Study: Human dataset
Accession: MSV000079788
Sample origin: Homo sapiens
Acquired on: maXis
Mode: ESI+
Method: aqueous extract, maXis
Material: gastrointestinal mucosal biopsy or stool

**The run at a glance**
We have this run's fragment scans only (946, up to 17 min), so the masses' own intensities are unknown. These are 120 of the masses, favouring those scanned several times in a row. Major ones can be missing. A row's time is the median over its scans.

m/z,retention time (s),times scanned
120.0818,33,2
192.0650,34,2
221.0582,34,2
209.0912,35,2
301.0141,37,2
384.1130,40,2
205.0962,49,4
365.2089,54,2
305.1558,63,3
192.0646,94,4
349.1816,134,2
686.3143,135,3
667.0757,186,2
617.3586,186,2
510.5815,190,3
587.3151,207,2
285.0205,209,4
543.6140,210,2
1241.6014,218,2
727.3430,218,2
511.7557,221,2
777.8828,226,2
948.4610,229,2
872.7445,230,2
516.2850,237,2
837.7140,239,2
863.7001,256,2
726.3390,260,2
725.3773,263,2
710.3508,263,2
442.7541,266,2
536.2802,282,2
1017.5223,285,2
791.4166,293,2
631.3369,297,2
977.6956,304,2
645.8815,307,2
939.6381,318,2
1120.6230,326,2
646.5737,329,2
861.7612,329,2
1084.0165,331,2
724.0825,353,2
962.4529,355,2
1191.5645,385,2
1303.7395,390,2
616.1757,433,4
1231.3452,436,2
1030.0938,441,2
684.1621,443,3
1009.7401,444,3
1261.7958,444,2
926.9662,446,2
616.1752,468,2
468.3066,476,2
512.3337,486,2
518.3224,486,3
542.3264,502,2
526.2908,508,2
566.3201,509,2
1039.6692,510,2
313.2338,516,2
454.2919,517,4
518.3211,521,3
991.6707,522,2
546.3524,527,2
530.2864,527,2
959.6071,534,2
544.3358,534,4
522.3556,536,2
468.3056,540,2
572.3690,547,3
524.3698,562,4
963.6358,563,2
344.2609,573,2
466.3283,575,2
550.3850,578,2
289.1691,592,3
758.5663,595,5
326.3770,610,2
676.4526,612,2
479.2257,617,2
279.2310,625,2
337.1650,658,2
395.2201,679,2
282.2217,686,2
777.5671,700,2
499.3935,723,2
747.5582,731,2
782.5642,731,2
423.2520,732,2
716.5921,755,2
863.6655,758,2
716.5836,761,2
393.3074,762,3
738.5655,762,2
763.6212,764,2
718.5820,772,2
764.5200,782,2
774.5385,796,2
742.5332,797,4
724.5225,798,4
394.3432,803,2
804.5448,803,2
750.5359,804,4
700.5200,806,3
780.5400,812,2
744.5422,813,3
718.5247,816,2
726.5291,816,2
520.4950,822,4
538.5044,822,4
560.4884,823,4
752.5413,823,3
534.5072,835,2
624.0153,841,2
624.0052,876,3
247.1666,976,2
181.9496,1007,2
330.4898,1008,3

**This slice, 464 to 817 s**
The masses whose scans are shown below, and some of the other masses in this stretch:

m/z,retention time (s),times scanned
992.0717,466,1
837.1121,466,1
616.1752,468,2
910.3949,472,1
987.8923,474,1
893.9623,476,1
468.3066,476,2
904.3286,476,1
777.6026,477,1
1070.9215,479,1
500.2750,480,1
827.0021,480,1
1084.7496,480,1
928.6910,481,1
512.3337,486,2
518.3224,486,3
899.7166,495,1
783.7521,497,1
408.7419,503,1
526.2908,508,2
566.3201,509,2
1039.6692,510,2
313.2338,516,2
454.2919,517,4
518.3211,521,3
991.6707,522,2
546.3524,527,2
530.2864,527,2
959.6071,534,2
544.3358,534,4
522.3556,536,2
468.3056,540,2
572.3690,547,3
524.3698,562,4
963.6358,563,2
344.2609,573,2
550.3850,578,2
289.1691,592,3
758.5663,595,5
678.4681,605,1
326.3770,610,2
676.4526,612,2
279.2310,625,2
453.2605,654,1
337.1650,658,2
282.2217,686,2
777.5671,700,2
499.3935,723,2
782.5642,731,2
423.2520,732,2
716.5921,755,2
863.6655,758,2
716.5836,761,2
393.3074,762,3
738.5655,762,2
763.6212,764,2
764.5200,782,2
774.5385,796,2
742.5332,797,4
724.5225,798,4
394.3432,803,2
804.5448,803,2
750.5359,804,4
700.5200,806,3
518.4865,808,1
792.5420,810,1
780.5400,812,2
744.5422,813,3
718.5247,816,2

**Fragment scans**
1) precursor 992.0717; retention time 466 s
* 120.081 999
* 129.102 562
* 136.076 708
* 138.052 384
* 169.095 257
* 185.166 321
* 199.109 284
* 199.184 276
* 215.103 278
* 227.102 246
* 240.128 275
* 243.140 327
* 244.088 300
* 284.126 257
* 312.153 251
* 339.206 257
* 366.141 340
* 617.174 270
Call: Not annotated.

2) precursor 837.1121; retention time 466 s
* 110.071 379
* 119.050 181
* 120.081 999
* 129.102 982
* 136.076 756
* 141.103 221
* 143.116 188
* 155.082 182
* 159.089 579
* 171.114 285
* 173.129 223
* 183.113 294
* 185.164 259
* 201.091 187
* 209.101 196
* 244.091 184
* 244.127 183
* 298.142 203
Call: By mass alone: 141.103 C7H13N2O+, 136.076 C8H10NO+.

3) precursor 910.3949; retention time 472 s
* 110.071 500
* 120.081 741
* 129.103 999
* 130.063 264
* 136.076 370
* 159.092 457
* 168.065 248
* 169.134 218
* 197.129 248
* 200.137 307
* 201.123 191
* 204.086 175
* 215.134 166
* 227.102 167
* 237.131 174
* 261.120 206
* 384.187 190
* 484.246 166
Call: By mass alone: 136.076 C8H10NO+.

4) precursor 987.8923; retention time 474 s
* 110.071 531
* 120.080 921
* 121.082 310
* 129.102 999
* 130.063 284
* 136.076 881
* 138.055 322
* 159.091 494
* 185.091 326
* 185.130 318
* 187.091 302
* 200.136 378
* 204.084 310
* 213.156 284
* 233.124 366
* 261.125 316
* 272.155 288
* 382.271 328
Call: By mass alone: 159.091 C10H11N2+, 138.055 C7H8NO2+.

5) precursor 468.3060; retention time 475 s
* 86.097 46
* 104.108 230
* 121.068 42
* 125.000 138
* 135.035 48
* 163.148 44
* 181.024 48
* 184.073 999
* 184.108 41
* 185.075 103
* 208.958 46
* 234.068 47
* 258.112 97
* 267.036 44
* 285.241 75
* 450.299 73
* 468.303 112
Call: lysophosphatidylcholine; LPC 14:0; C22H46NO7P; [M+H]+.
Assigned peaks: 86.097 = C5H12N+ | 104.108 = C5H14NO+ | 125.000 = C2H6O4P+ | 163.148 = C12H19+ | 184.073 = C5H15NO4P+ | 285.241 = C17H33O3+ (C5H14NO4P lost) | 450.299 = C22H45NO6P+ (H2O lost) | 468.303 = C22H47NO7P+ (precursor)

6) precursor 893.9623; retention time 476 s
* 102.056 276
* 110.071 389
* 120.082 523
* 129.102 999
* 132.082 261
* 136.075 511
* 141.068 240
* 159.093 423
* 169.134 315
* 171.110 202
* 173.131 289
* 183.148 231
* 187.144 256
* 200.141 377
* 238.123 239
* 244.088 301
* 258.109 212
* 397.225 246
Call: By mass alone: 169.134 C9H17N2O+, 102.056 C4H8NO2+.

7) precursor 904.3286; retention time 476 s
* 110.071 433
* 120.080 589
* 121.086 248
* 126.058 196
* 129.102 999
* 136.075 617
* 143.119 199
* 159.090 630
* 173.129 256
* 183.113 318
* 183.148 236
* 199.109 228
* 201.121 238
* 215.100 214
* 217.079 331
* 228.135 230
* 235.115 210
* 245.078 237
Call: Not annotated.

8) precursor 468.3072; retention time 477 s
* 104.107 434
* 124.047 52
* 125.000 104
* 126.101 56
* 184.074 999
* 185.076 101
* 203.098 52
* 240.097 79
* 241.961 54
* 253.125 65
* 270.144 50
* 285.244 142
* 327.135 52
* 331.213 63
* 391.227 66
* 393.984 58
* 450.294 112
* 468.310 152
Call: Level 3: LPC 14:0 | C22H46NO7P | [M+H]+.
Assigned peaks: 104.107 = C5H14NO+ | 125.000 = C2H6O4P+ | 184.074 = C5H15NO4P+ | 270.144 = C10H25NO5P+ (C12H22O2 lost) | 285.244 = C20H31N+• | 391.227 = C19H36O6P+ | 450.294 = C22H45NO6P+ (H2O lost) | 468.310 = C22H47NO7P+ (precursor)

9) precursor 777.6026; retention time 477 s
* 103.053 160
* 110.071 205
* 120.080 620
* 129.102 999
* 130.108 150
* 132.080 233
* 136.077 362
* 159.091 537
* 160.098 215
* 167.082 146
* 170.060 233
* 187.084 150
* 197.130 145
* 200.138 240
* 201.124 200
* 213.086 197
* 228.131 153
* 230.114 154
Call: By mass alone: 159.091 C10H11N2+.

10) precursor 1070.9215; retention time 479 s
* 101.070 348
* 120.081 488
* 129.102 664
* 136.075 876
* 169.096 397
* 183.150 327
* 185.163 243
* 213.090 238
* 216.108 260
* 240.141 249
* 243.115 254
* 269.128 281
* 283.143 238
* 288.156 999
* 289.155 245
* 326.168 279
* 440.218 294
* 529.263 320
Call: By mass alone: 101.070 C4H9N2O+.

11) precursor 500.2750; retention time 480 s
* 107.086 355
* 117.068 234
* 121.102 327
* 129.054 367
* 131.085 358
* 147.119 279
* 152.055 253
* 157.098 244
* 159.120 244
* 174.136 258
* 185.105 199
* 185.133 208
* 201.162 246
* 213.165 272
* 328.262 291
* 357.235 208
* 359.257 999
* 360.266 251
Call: Level 3: LPE 20:5 | C25H42NO7P | [M+H]+.
Assigned peaks: 107.086 = C8H11+ | 121.102 = C9H13+ | 129.054 = C6H9O3+ | 131.085 = C10H11+ | 185.133 = C14H17+ | 201.162 = C15H21+ | 328.262 = C22H34NO+ (C3H9O6P lost) | 359.257 = C23H35O3+ (C2H8NO4P lost) | 360.266 = C19H39NO3P+ (C6H4O4 lost)

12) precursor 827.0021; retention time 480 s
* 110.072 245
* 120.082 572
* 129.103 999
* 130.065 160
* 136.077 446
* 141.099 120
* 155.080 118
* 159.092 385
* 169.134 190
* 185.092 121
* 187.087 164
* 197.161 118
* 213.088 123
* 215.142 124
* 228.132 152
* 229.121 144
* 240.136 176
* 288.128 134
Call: By mass alone: 169.134 C9H17N2O+, 130.065 C9H8N+.

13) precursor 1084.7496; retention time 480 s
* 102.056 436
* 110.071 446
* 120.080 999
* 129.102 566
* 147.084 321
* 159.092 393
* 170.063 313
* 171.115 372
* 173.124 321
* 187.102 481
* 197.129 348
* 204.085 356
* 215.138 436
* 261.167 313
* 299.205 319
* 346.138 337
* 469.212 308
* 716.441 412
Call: Unknown.

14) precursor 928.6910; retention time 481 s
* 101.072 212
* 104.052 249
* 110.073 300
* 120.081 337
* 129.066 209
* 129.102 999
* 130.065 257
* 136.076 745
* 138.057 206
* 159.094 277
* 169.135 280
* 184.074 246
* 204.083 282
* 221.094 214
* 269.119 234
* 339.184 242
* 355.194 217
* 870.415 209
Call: By mass alone: 130.065 C9H8N+, 101.072 C4H9N2O+.

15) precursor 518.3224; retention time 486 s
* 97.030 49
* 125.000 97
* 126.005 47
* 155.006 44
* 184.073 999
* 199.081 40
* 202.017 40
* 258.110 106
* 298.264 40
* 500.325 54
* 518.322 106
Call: [M+H]+ of LPC 18:3, C26H48NO7P (rule-based lipid annotation).
Assigned peaks: 125.000 = C2H6O4P+ | 184.073 = C5H15NO4P+ | 258.110 = C8H21NO6P+ | 518.322 = C26H49NO7P+ (precursor)

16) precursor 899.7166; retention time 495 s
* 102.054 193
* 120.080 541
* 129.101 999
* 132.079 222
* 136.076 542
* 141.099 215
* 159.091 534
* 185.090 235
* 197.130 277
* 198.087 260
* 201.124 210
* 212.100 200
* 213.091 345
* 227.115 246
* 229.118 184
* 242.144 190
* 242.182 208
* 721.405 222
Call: By mass alone: 136.076 C8H10NO+, 102.054 C4H8NO2+.

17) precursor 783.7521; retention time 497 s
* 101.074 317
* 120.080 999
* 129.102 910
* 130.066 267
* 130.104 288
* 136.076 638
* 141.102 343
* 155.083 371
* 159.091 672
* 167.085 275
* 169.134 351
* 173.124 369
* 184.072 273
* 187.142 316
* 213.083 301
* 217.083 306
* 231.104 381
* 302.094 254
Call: By mass alone: 169.134 C9H17N2O+, 159.091 C10H11N2+, 130.066 C9H8N+.

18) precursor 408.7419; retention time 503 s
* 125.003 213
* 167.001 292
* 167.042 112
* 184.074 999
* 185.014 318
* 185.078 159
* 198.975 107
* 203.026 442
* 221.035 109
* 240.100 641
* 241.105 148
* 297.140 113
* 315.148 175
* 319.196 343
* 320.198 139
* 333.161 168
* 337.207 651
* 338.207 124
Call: Not annotated.

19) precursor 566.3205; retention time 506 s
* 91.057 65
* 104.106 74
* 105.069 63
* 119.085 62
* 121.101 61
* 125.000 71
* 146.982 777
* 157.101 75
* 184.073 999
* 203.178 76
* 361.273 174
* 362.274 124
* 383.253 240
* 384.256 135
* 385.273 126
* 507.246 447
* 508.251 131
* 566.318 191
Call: Composition C28H50NNaO7P+; not identified further. Likely class: Glycerophospholipids.
Assigned peaks: 104.106 = C5H14NO+ | 105.069 = C8H9+ | 119.085 = C9H11+ | 121.101 = C9H13+ | 146.982 = C2H5NaO4P+ | 157.101 = C12H13+ | 507.246 = C25H41NaO7P+ (C3H9N lost) | 566.318 = C28H50NNaO7P+ (precursor)

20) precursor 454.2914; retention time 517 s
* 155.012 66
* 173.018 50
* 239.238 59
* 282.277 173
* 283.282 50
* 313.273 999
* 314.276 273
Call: Lipid: LPE 16:0 (C21H44NO7P, [M+H]+). Branching and the place of the chain on the backbone are not determined.
Assigned peaks: 239.238 = C16H31O+ | 282.277 = C18H36NO+ (C3H9O6P lost) | 313.273 = C19H37O3+ (C2H8NO4P lost)

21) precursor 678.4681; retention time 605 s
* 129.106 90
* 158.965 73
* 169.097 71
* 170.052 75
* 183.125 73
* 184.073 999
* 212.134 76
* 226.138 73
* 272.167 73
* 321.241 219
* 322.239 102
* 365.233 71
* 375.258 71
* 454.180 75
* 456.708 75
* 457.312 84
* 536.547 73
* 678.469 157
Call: Tentative composition C35H69NO9P+.
Assigned peaks: 169.097 = C6H18O3P+ | 184.073 = C5H15NO4P+ | 321.241 = C20H33O3+ | 322.239 = C19H32NO3+ | 365.233 = C21H33O5+ | 678.469 = C35H69NO9P+ (precursor)

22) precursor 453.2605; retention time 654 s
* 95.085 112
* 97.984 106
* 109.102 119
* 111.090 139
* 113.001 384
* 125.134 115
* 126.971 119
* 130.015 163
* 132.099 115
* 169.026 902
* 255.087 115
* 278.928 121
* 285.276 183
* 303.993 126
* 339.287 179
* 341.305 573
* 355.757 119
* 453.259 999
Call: By mass alone: 109.102 C8H13+, 95.085 C7H11+.

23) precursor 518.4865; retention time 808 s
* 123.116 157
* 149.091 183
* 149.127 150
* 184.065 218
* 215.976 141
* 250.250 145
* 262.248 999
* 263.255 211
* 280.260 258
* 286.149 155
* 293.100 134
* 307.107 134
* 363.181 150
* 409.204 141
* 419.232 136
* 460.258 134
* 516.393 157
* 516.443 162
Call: By mass alone: 149.127 C6H17N2O2+, 149.091 C5H13N2O3+, 123.116 C9H15+.

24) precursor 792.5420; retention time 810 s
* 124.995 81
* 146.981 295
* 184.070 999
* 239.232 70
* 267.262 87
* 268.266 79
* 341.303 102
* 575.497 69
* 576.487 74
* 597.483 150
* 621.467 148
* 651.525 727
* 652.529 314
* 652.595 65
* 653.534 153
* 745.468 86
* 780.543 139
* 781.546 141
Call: Precursor loses C2H8NO4P to 651.525.

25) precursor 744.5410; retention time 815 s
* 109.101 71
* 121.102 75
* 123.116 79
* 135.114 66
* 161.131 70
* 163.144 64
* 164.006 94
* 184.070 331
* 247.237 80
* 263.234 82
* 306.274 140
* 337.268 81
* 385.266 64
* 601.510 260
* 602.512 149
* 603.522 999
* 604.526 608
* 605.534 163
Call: Precursor loses C2H8NO4P to 603.522. By mass alone: 121.102 C9H13+, 109.101 C8H13+.

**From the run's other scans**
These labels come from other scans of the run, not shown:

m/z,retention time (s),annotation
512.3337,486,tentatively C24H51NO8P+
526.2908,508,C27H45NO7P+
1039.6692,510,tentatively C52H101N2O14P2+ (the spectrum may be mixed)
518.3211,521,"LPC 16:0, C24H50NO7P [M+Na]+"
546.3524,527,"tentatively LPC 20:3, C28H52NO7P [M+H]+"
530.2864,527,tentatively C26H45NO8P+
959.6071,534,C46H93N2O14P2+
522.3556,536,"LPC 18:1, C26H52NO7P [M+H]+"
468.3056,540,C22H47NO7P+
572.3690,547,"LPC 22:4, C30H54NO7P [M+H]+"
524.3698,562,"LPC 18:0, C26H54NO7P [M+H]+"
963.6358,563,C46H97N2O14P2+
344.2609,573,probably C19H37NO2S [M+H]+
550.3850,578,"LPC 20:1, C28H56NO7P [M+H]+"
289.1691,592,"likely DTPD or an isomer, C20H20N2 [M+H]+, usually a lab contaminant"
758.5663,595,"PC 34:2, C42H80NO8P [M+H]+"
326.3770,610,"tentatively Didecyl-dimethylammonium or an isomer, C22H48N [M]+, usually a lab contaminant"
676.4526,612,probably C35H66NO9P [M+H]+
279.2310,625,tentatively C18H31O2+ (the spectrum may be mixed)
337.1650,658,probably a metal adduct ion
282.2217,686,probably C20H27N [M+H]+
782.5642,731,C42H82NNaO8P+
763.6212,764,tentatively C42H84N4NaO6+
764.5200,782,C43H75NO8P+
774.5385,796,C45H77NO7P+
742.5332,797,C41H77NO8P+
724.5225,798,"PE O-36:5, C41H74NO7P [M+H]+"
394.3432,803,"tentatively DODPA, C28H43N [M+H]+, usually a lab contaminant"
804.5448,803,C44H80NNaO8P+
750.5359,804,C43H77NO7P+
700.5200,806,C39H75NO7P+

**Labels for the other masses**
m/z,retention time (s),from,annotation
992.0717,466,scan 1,unlabelled
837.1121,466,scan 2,unlabelled
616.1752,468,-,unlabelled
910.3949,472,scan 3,unlabelled
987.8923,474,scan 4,unlabelled
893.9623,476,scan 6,unlabelled
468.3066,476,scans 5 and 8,"LPC 14:0, C22H46NO7P [M+H]+"
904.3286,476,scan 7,unlabelled
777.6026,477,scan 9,unlabelled
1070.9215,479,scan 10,unlabelled
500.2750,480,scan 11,"LPE 20:5, C25H42NO7P [M+H]+"
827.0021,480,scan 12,unlabelled
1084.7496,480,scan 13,unlabelled
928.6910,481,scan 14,unlabelled
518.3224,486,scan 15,"LPC 18:3, C26H48NO7P [M+H]+"
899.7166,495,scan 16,unlabelled
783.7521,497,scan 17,unlabelled
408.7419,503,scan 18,unlabelled
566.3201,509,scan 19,C28H50NNaO7P+
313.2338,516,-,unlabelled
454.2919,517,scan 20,"LPE 16:0, C21H44NO7P [M+H]+"
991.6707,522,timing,probably [2M+H]+ of the molecule that gives 518.3211 (LPC 16:0)
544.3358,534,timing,probably [M+Na]+ of the molecule that gives 522.3556 (LPC 18:1)
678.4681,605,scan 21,tentatively C35H69NO9P+
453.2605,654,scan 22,unlabelled
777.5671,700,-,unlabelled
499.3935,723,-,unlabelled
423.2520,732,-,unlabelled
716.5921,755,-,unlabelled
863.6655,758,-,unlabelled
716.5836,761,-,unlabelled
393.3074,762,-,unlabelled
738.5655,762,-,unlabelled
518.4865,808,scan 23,unlabelled
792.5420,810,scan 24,unlabelled
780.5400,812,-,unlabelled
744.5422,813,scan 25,unlabelled
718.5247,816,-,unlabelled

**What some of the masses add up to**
- At 521 s, 2 masses probably come from one molecule, LPC 16:0 (C24H50NO7P): 518.3211 [M+Na]+ and 991.6707 [2M+H]+.
- At 536 s, 2 masses probably come from one molecule, LPC 18:1 (C26H52NO7P): 522.3556 [M+H]+ and 544.3358 [M+Na]+.